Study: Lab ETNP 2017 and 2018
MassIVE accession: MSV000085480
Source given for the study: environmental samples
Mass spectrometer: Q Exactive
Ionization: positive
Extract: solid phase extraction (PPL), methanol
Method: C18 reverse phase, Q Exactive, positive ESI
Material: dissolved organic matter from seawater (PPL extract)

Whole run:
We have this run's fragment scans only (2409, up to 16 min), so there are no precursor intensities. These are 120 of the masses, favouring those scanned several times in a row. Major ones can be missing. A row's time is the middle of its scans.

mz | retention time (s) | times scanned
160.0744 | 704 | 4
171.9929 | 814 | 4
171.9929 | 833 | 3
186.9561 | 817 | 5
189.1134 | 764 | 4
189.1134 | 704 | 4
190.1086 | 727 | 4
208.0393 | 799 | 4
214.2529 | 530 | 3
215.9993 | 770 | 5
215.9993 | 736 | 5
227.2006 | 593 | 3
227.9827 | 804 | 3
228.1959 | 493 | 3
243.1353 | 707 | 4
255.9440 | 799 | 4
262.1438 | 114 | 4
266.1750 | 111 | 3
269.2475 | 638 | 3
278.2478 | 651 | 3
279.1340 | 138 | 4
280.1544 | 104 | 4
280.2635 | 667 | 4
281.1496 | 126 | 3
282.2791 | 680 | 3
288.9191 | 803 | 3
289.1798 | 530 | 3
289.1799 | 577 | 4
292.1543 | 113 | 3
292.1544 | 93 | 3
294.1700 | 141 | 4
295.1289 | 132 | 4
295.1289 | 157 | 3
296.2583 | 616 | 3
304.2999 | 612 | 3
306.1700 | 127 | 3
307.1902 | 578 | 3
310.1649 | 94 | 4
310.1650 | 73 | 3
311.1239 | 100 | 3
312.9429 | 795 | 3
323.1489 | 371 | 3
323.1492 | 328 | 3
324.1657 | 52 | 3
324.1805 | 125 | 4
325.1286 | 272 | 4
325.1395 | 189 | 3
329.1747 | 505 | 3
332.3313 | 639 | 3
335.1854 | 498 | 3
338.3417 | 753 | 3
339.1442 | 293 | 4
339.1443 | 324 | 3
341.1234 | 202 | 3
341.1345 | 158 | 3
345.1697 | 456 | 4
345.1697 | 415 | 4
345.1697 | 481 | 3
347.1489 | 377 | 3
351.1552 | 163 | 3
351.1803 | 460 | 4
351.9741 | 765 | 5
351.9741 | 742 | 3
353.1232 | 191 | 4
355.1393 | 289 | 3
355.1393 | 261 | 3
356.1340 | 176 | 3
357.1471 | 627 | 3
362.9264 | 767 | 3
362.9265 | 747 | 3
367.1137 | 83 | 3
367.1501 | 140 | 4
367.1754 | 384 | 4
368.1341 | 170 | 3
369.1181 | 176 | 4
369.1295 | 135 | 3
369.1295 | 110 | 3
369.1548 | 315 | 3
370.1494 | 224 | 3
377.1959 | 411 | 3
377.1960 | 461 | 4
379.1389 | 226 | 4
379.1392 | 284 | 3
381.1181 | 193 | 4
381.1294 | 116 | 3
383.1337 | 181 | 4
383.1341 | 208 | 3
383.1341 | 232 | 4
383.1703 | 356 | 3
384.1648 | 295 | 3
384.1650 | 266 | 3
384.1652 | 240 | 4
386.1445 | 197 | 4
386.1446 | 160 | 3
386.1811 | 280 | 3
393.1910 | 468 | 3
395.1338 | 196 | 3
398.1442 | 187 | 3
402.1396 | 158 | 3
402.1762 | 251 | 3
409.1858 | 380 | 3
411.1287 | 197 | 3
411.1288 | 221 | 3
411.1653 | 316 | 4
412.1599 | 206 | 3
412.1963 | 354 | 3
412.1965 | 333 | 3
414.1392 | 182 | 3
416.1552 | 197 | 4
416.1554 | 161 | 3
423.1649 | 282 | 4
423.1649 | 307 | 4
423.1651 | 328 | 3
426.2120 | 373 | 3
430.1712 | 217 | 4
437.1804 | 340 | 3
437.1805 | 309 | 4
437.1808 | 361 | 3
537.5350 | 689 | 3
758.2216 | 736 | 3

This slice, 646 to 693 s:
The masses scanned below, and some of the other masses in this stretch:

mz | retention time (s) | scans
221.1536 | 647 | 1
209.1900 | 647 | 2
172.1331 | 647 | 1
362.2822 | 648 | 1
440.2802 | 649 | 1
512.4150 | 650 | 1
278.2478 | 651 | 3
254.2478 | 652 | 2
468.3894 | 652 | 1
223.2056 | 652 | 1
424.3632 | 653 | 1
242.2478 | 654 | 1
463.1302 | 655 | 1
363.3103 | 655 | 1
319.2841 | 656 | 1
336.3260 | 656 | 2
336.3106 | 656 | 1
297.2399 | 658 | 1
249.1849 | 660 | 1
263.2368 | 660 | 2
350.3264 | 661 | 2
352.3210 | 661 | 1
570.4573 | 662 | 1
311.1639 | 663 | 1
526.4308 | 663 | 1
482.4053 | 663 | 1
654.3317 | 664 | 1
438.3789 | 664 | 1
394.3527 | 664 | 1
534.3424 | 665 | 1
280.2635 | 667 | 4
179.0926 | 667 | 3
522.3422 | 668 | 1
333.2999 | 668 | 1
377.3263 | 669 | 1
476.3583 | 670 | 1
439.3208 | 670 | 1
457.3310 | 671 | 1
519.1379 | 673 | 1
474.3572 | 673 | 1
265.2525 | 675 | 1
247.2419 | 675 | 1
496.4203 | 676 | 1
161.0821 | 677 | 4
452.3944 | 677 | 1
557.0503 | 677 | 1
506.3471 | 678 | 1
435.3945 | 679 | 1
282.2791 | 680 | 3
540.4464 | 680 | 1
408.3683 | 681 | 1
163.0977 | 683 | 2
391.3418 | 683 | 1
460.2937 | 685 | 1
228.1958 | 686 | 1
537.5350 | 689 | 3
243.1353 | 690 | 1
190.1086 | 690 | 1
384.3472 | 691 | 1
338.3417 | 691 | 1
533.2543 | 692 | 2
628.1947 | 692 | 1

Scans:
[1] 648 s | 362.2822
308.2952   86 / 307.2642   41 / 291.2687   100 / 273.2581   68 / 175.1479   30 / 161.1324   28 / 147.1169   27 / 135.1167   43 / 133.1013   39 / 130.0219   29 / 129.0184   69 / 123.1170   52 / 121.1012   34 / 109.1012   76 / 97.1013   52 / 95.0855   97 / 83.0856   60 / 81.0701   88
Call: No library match. No formula scored well. Fragments with one fitting formula: 161.1324 C12H17+, 147.1169 C11H15+, 135.1167 C10H15+, 133.1013 C10H13+, 129.0184 C5H5O4+, 123.1170 C9H15+, 121.1012 C9H13+, 109.1012 C8H13+, 97.1013 C7H13+, 95.0855 C7H11+, 83.0856 C6H11+, 81.0701 C6H9+.

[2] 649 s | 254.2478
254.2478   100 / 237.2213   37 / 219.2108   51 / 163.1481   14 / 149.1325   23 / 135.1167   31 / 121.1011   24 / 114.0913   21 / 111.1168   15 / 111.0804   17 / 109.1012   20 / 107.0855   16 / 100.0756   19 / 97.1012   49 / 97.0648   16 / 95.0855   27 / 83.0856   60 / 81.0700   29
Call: Likely formula C16H31NO ([M+H]+, ion C16H32NO+). Confidence 0.74. Class: Fatty Acyls.
Peaks: 81.0700 C6H9+; 83.0856 C6H11+; 95.0855 C7H11+; 97.0648 C6H9O+; 97.1012 C7H13+; 100.0756 C5H10NO+; 107.0855 C8H11+; 109.1012 C8H13+; 111.0804 C7H11O+; 111.1168 C8H15+; 114.0913 C6H12NO+; 121.1011 C9H13+; 135.1167 C10H15+; 219.2108 C16H27+; 237.2213 C16H29O+; 254.2478 precursor

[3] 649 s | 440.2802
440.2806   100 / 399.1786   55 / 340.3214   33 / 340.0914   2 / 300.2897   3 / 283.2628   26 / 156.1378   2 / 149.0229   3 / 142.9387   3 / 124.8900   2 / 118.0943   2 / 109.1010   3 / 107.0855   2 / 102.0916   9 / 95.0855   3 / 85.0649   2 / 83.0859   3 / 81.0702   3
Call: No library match. No formula scored well. Fragments with one fitting formula: 109.1010 C8H13+, 102.0916 C5H12NO+, 95.0855 C7H11+, 81.0702 C6H9+.

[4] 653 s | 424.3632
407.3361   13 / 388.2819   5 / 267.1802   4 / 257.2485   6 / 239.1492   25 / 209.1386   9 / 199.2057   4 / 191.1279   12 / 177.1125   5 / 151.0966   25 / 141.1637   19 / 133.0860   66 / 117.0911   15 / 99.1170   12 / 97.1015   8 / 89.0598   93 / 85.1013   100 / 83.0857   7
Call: Likely Laureth-5, CCCCCCCCCCCCOCCOCCOCCOCCOCCO or a close isomer (C22H46O6, [M+NH4]+). Confidence 0.78. Class: Organooxygen compounds.
Peaks: 83.0857 C6H11+; 85.1013 C6H13+; 97.1015 C7H13+; 99.1170 C7H15+; 117.0911 C6H13O2+; 141.1637 C10H21+; 151.0966 C6H15O4+; 191.1279 C9H19O4+; 199.2057 C13H27O+; 209.1386 C9H21O5+; 239.1492 C10H23O6+; 267.1802 C12H27O6+; 407.3361 C22H47O6+

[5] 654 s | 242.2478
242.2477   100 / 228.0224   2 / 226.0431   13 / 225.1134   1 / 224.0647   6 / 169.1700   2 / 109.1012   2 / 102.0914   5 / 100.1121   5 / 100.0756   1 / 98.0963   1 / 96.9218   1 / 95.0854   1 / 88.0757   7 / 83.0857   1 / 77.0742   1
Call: Likely formula C15H31NO ([M+H]+, ion C15H32NO+).

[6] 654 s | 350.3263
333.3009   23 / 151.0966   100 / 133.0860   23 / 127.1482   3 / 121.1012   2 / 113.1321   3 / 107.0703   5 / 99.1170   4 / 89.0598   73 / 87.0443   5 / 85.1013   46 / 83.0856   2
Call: Tentatively 2-[2-(2-tridecoxyethoxy)ethoxy]ethanol, CCCCCCCCCCCCCOCCOCCOCCO or a related isomer (C19H40O4, [M+NH4]+). Confidence 0.57. Class: Organooxygen compounds.
Peaks: 85.1013 C6H13+; 87.0443 C4H7O2+; 99.1170 C7H15+; 107.0703 C4H11O3+; 151.0966 C6H15O4+; 333.3009 C19H41O4+

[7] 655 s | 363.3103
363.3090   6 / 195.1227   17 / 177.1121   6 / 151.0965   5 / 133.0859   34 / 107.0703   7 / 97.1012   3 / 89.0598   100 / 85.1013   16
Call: Tentatively 3,6,9,12-Tetraoxatetracosan-1-ol, CCCCCCCCCCCCOCCOCCOCCOCCO or a related isomer (C20H42O5, [M+H]+). Confidence 0.58. Class: Organooxygen compounds.
Ranked candidates for C20H42O5 [M+H]+: 30% 3,6,9,12-Tetraoxatetracosan-1-ol, CCCCCCCCCCCCOCCOCCOCCOCCO; 3% 2-[2-[2-[2-(3-methylundecoxy)ethoxy]ethoxy]ethoxy]ethanol, CCCCCCCCC(C)CCOCCOCCOCCOCCO; 67% something else
Peaks: 85.1013 C6H13+; 107.0703 C4H11O3+; 151.0965 C6H15O4+; 195.1227 C8H19O5+; 363.3090 precursor

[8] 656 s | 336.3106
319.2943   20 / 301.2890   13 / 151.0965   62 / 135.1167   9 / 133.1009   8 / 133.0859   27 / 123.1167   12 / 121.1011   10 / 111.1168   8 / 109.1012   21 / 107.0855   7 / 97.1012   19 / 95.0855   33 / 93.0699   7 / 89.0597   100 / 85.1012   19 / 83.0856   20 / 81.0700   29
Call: Likely Triethylene Glycol Monododecyl Ether, CCCCCCCCCCCCOCCOCCOCCO or a close isomer (C18H38O4, [M+NH4]+). Confidence 0.78. Class: Organooxygen compounds.
Peaks: 81.0700 C6H9+; 83.0856 C6H11+; 85.1012 C6H13+; 93.0699 C7H9+; 95.0855 C7H11+; 97.1012 C7H13+; 107.0855 C8H11+; 109.1012 C8H13+; 111.1168 C8H15+; 121.1011 C9H13+; 123.1167 C9H15+; 133.1009 C10H13+; 135.1167 C10H15+; 151.0965 C6H15O4+

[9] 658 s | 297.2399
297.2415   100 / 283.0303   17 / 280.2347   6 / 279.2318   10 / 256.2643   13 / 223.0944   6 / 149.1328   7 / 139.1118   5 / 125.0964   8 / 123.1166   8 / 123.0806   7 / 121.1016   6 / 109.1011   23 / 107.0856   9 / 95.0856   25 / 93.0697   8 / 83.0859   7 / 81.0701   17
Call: Best ion formula, uncertain: C16H34NaO3+. Confidence 0.54.
Peaks: 81.0701 C6H9+; 83.0859 C6H11+; 93.0697 C7H9+; 95.0856 C7H11+; 107.0856 C8H11+; 109.1011 C8H13+; 121.1016 C9H13+; 123.1166 C9H15+; 125.0964 C8H13O+; 139.1118 C9H15O+; 149.1328 C11H17+; 297.2415 precursor

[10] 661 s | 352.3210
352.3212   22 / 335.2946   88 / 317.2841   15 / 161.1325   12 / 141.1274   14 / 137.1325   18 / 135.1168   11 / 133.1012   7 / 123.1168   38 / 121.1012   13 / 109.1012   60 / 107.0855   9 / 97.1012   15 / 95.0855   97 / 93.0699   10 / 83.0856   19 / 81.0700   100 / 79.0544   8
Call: Tentatively the lipid FA 22:3 (C22H38O2, [M+NH4]+). Confidence 0.55.
Peaks: 79.0544 C6H7+; 81.0700 C6H9+; 83.0856 C6H11+; 93.0699 C7H9+; 95.0855 C7H11+; 97.1012 C7H13+; 107.0855 C8H11+; 109.1012 C8H13+; 121.1012 C9H13+; 123.1168 C9H15+; 133.1012 C10H13+; 135.1168 C10H15+; 137.1325 C10H17+; 141.1274 C9H17O+; 161.1325 C12H17+; 317.2841 C22H37O+; 335.2946 C22H39O2+; 352.3212 precursor

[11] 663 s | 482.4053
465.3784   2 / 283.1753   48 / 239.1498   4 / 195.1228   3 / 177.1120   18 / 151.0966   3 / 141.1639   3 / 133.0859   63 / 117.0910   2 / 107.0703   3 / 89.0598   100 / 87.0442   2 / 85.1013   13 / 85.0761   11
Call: Likely formula C25H52O7 ([M+NH4]+, ion C25H56NO7+). Confidence 0.88. Class: Organooxygen compounds.
Ranked candidates for C25H52O7 [M+NH4]+: 27% CCCCCCCCCCCCCOCCOCCOCCOCCOCCOCCO; 8% CCCCCCCCCCCC(C)OCCOCCOCCOCCOCCOCCO (in silico); 65% something else
Peaks: 85.1013 C6H13+; 239.1498 C10H23O6+; 283.1753 C12H27O7+

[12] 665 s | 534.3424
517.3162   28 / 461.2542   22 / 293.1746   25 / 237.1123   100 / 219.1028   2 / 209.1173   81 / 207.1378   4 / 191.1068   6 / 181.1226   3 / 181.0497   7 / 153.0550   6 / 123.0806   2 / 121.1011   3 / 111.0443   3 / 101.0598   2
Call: Likely formula C30H44O7 ([M+NH4]+, ion C30H48NO7+). Confidence 0.93.
Peaks: 153.0550 C8H9O3+; 181.0497 C9H9O4+; 191.1068 C12H15O2+; 209.1173 C12H17O3+; 237.1123 C13H17O4+; 293.1746 C17H25O4+; 461.2542 C26H37O7+; 517.3162 C30H45O7+

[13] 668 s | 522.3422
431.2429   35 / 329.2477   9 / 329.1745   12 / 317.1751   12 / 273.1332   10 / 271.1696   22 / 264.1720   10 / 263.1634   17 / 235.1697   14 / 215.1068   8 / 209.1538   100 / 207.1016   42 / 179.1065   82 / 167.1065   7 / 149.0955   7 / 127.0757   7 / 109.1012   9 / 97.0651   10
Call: Likely formula C29H44O7 ([M+NH4]+, ion C29H48NO7+). Confidence 0.94. Class: Pyrans.
Peaks: 97.0651 C6H9O+; 109.1012 C8H13+; 127.0757 C7H11O2+; 149.0955 C10H13O+; 167.1065 C10H15O2+; 179.1065 C11H15O2+; 207.1016 C12H15O3+; 209.1538 C13H21O2+; 215.1068 C14H15O2+; 235.1697 C15H23O2+; 263.1634 C16H23O3+; 264.1720 C16H24O3+•; 271.1696 C18H23O2+; 273.1332 C13H21O6+; 317.1751 C19H25O4+; 329.2477 C22H33O2+

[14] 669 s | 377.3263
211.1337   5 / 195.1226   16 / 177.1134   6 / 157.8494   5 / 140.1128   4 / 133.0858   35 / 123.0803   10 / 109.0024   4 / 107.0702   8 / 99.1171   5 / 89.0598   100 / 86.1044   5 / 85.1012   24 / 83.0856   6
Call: Likely formula C21H44O5 ([M+H]+, ion C21H45O5+). Confidence 0.96. Class: Organooxygen compounds.
Ranked candidates for C21H44O5 [M+H]+: 43% 2-[2-[2-(2-tridecoxyethoxy)ethoxy]ethoxy]ethanol, CCCCCCCCCCCCCOCCOCCOCCOCCO; 5% 2-[2-[2-[2-(11-methyldodecoxy)ethoxy]ethoxy]ethoxy]ethanol, CC(C)CCCCCCCCCCOCCOCCOCCOCCO; 52% something else
Peaks: 83.0856 C6H11+; 85.1012 C6H13+; 99.1171 C7H15+; 107.0702 C4H11O3+; 123.0803 C8H11O+; 195.1226 C8H19O5+

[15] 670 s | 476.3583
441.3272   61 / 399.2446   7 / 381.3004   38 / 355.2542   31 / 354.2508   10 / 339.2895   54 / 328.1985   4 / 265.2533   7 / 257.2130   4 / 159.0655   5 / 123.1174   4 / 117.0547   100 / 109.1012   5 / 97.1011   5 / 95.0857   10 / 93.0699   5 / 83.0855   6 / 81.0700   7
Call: Likely formula C25H46O7 ([M+NH4]+, ion C25H50NO7+). Confidence 1.00.
Peaks: 81.0700 C6H9+; 83.0855 C6H11+; 93.0699 C7H9+; 95.0857 C7H11+; 97.1011 C7H13+; 109.1012 C8H13+; 117.0547 C5H9O3+; 123.1174 C9H15+; 159.0655 C7H11O4+; 265.2533 C18H33O+; 339.2895 C21H39O3+; 381.3004 C23H41O4+

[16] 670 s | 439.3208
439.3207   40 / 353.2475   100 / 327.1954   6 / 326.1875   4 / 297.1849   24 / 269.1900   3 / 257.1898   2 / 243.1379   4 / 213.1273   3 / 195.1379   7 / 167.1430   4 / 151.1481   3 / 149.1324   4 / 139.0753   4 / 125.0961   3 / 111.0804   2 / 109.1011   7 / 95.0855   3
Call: Ion formula C29H43O3+; adduct and structure open. Confidence 0.97.
Peaks: 109.1011 C8H13+; 167.1430 C11H19O+; 195.1379 C12H19O2+; 297.1849 C20H25O2+; 327.1954 C21H27O3+; 353.2475 C24H33O2+; 439.3207 precursor

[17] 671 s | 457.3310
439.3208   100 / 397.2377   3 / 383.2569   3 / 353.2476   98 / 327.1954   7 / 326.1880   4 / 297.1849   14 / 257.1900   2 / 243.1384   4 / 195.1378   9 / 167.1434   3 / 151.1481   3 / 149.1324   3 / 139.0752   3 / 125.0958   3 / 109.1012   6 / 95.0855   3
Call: Ion formula C29H45O4+; adduct and structure open. Confidence 0.99.
Peaks: 109.1012 C8H13+; 195.1378 C12H19O2+; 297.1849 C20H25O2+; 327.1954 C21H27O3+; 353.2476 C24H33O2+; 439.3208 C29H43O3+

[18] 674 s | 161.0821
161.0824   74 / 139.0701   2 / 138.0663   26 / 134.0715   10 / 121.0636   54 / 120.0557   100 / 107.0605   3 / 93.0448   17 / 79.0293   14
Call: Ion formula C8H9N4+; adduct and structure open. Confidence 1.00.
Peaks: 79.0293 C4H3N2+; 93.0448 C5H5N2+; 120.0557 C6H6N3+; 121.0636 C6H7N3+•; 134.0715 C7H8N3+; 161.0824 precursor

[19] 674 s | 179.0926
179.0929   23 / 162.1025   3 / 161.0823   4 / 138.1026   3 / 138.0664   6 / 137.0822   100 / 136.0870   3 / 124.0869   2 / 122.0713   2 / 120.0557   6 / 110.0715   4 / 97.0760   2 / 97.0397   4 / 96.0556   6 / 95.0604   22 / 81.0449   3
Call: Ion formula C8H11N4O+; adduct and structure open. Confidence 0.96.
Peaks: 95.0604 C5H7N2+; 96.0556 C4H6N3+; 97.0397 C4H5N2O+; 110.0715 C5H8N3+; 120.0557 C6H6N3+; 137.0822 C6H9N4+; 138.0664 C6H8N3O+; 161.0823 C8H9N4+; 179.0929 precursor

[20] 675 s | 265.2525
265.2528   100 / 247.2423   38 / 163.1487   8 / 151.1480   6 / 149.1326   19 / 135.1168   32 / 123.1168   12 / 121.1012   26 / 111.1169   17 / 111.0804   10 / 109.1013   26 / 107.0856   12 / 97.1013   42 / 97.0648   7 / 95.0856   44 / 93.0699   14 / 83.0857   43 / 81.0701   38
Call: Ion formula C18H33O+; adduct and structure open. Confidence 1.00. Class: Fatty Acyls.
Peaks: 81.0701 C6H9+; 83.0857 C6H11+; 93.0699 C7H9+; 95.0856 C7H11+; 97.0648 C6H9O+; 97.1013 C7H13+; 107.0856 C8H11+; 109.1013 C8H13+; 111.0804 C7H11O+; 111.1169 C8H15+; 121.1012 C9H13+; 123.1168 C9H15+; 135.1168 C10H15+; 149.1326 C11H17+; 151.1480 C11H19+; 163.1487 C12H19+; 247.2423 C18H31+; 265.2528 precursor

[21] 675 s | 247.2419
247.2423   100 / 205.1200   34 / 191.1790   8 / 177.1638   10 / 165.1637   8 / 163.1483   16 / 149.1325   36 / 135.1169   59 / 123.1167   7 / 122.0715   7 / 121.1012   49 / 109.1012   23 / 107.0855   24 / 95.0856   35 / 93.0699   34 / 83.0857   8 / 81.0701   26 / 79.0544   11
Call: Ion formula C18H31+; adduct and structure open. Possibly formed in the source. Confidence 1.00.
Peaks: 79.0544 C6H7+; 81.0701 C6H9+; 83.0857 C6H11+; 93.0699 C7H9+; 95.0856 C7H11+; 107.0855 C8H11+; 109.1012 C8H13+; 121.1012 C9H13+; 123.1167 C9H15+; 135.1169 C10H15+; 149.1325 C11H17+; 163.1483 C12H19+; 165.1637 C12H21+; 177.1638 C13H21+; 191.1790 C14H23+; 247.2423 precursor

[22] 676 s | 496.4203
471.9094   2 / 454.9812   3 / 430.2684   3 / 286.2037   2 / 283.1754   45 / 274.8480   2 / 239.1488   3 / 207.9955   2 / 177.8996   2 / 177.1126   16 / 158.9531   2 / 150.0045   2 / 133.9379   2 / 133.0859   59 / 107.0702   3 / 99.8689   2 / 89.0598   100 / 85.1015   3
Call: Likely formula C26H54O7 ([M+NH4]+, ion C26H58NO7+). Confidence 0.91. Class: Organooxygen compounds.
Peaks: 283.1754 C12H27O7+

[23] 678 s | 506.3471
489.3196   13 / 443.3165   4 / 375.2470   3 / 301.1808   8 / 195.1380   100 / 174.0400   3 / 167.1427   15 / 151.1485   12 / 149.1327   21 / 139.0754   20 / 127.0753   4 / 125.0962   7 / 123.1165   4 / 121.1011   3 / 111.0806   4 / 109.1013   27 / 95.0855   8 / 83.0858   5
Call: Likely formula C29H44O6 ([M+NH4]+, ion C29H48NO6+). Confidence 0.87.
Peaks: 83.0858 C6H11+; 95.0855 C7H11+; 109.1013 C8H13+; 111.0806 C7H11O+; 125.0962 C8H13O+; 139.0754 C8H11O2+; 149.1327 C11H17+; 151.1485 C11H19+; 167.1427 C11H19O+; 195.1380 C12H19O2+; 301.1808 C19H25O3+; 443.3165 C28H43O4+

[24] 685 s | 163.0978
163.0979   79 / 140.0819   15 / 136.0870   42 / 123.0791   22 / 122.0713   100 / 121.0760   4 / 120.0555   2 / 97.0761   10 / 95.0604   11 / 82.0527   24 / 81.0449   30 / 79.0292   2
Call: Ion formula C8H11N4+; adduct and structure open. Confidence 1.00.
Peaks: 81.0449 C4H5N2+; 95.0604 C5H7N2+; 97.0761 C5H9N2+; 122.0713 C6H8N3+; 123.0791 C6H9N3+•; 136.0870 C7H10N3+; 163.0979 precursor

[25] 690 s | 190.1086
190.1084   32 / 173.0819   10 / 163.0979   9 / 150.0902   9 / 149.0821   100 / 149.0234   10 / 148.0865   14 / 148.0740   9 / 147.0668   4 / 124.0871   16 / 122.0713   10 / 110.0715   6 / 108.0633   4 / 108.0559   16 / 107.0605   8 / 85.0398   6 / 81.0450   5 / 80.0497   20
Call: Ion formula C9H12N5+; adduct and structure open. Confidence 0.99.
Peaks: 80.0497 C5H6N+; 81.0450 C4H5N2+; 107.0605 C6H7N2+; 108.0559 C5H6N3+; 110.0715 C5H8N3+; 122.0713 C6H8N3+; 124.0871 C6H10N3+; 147.0668 C7H7N4+; 148.0865 C8H10N3+; 149.0821 C7H9N4+; 163.0979 C8H11N4+; 173.0819 C9H9N4+; 190.1084 precursor

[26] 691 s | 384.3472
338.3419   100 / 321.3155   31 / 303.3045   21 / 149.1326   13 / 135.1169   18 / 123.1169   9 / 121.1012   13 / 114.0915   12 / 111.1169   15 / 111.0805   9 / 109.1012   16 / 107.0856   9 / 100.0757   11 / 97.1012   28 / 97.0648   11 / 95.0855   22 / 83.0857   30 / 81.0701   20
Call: Likely formula C23H45NO3 ([M+H]+, ion C23H46NO3+). Confidence 0.98.
Ranked candidates for C23H45NO3 [M+H]+: 14% 23-amino-23-oxotricosanoic acid, NC(=O)CCCCCCCCCCCCCCCCCCCCCC(=O)O; 86% something else
Peaks: 81.0701 C6H9+; 83.0857 C6H11+; 95.0855 C7H11+; 97.0648 C6H9O+; 97.1012 C7H13+; 100.0757 C5H10NO+; 107.0856 C8H11+; 109.1012 C8H13+; 111.0805 C7H11O+; 111.1169 C8H15+; 114.0915 C6H12NO+; 121.1012 C9H13+; 123.1169 C9H15+; 135.1169 C10H15+; 149.1326 C11H17+; 303.3045 C22H39+; 321.3155 C22H41O+; 338.3419 C22H44NO+

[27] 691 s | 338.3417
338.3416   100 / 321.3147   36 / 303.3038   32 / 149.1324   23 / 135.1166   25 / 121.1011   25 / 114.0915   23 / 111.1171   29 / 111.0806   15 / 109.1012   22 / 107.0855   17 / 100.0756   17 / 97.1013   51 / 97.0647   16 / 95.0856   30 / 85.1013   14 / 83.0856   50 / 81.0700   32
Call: Ion formula C22H44NO+; adduct and structure open. Confidence 1.00. Class: Fatty Acyls.
Peaks: 81.0700 C6H9+; 83.0856 C6H11+; 85.1013 C6H13+; 95.0856 C7H11+; 97.0647 C6H9O+; 97.1013 C7H13+; 100.0756 C5H10NO+; 107.0855 C8H11+; 109.1012 C8H13+; 111.0806 C7H11O+; 111.1171 C8H15+; 114.0915 C6H12NO+; 121.1011 C9H13+; 135.1166 C10H15+; 149.1324 C11H17+; 303.3038 C22H39+; 321.3147 C22H41O+; 338.3416 precursor

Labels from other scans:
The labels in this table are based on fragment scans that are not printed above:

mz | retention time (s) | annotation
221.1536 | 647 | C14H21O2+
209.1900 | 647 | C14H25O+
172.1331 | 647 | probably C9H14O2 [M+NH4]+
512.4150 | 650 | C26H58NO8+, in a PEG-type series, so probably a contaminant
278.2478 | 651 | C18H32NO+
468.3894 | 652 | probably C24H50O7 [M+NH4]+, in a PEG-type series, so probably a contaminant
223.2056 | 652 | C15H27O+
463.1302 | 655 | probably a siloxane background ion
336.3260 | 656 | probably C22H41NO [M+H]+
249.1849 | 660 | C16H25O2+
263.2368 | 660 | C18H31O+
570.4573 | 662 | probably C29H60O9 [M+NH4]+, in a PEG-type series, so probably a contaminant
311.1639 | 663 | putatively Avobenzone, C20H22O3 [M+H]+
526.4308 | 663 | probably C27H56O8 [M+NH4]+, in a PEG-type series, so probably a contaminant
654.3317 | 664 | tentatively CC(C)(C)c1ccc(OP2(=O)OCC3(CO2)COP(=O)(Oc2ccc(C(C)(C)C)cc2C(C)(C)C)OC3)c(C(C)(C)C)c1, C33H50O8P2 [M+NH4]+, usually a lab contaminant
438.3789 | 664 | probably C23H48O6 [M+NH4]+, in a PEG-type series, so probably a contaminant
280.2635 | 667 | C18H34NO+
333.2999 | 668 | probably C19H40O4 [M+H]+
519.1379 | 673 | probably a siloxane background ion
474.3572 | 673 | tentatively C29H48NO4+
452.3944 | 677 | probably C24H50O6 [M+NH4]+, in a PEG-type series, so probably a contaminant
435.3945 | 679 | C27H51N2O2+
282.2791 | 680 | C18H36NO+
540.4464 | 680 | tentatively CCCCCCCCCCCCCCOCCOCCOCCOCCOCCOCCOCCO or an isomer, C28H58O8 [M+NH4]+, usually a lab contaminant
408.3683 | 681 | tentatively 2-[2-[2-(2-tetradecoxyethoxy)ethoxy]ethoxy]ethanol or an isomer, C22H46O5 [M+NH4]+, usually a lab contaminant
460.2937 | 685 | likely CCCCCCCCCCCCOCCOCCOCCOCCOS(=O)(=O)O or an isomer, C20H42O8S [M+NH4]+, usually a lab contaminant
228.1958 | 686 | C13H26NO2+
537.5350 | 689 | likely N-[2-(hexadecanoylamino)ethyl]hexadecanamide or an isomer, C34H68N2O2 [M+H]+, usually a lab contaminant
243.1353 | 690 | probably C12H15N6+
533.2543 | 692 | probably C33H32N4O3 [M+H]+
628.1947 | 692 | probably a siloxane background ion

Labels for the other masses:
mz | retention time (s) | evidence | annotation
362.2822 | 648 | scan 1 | not assigned
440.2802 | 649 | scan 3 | not assigned
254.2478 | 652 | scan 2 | probably C16H31NO [M+H]+
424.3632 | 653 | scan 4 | likely Laureth-5 or an isomer, C22H46O6 [M+NH4]+, usually a lab contaminant
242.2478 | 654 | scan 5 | probably C15H31NO [M+H]+
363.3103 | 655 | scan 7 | tentatively 3,6,9,12-Tetraoxatetracosan-1-ol or an isomer, C20H42O5 [M+H]+, usually a lab contaminant
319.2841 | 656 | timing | probably [M+H]+ of the molecule that gives 336.3106 (likely Triethylene Glycol Monododecyl Ether or an isomer), usually a lab contaminant
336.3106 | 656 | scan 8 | likely Triethylene Glycol Monododecyl Ether or an isomer, C18H38O4 [M+NH4]+, usually a lab contaminant
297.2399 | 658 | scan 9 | tentatively C16H34NaO3+
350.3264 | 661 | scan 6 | tentatively 2-[2-(2-tridecoxyethoxy)ethoxy]ethanol or an isomer, C19H40O4 [M+NH4]+, usually a lab contaminant
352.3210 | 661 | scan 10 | tentatively FA 22:3, C22H38O2 [M+NH4]+
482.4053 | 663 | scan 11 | probably C25H52O7 [M+NH4]+, in a PEG-type series, so probably a contaminant
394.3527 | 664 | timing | probably [M+NH4]+ of the molecule that gives 377.3263 (C21H44O5)
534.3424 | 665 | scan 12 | probably C30H44O7 [M+NH4]+
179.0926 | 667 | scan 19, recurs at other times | C8H11N4O+ (perhaps background, or a peak's tail)
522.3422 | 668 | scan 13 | probably C29H44O7 [M+NH4]+
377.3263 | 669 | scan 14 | probably C21H44O5 [M+H]+
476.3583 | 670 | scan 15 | probably C25H46O7 [M+NH4]+
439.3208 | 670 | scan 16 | C29H43O3+
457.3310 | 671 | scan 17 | C29H45O4+
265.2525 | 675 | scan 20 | C18H33O+
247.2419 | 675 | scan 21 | C18H31+
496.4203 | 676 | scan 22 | probably C26H54O7 [M+NH4]+, in a PEG-type series, so probably a contaminant
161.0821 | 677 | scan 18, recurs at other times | C8H9N4+ (perhaps background, or a peak's tail)
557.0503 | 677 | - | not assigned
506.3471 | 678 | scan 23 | probably C29H44O6 [M+NH4]+
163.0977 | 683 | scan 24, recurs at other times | C8H11N4+ (perhaps background, or a peak's tail)
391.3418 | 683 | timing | probably [M+H]+ of the molecule that gives 408.3683 (C22H46O5), usually a lab contaminant
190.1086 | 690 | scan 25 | C9H12N5+
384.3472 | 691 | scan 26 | probably C23H45NO3 [M+H]+
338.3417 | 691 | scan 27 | C22H44NO+

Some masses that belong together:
- At 656 s, 2 masses probably come from one molecule, likely Triethylene Glycol Monododecyl Ether or an isomer (C18H38O4), usually a lab contaminant: 336.3106 [M+NH4]+ and 319.2841 [M+H]+.
- At 669 s, 2 masses probably come from one molecule, C21H44O5: 377.3263 [M+H]+ and 394.3527 [M+NH4]+.
- At 681 s, 2 masses probably come from one molecule, tentatively 2-[2-[2-(2-tetradecoxyethoxy)ethoxy]ethoxy]ethanol or an isomer (C22H46O5), usually a lab contaminant: 408.3683 [M+NH4]+ and 391.3418 [M+H]+.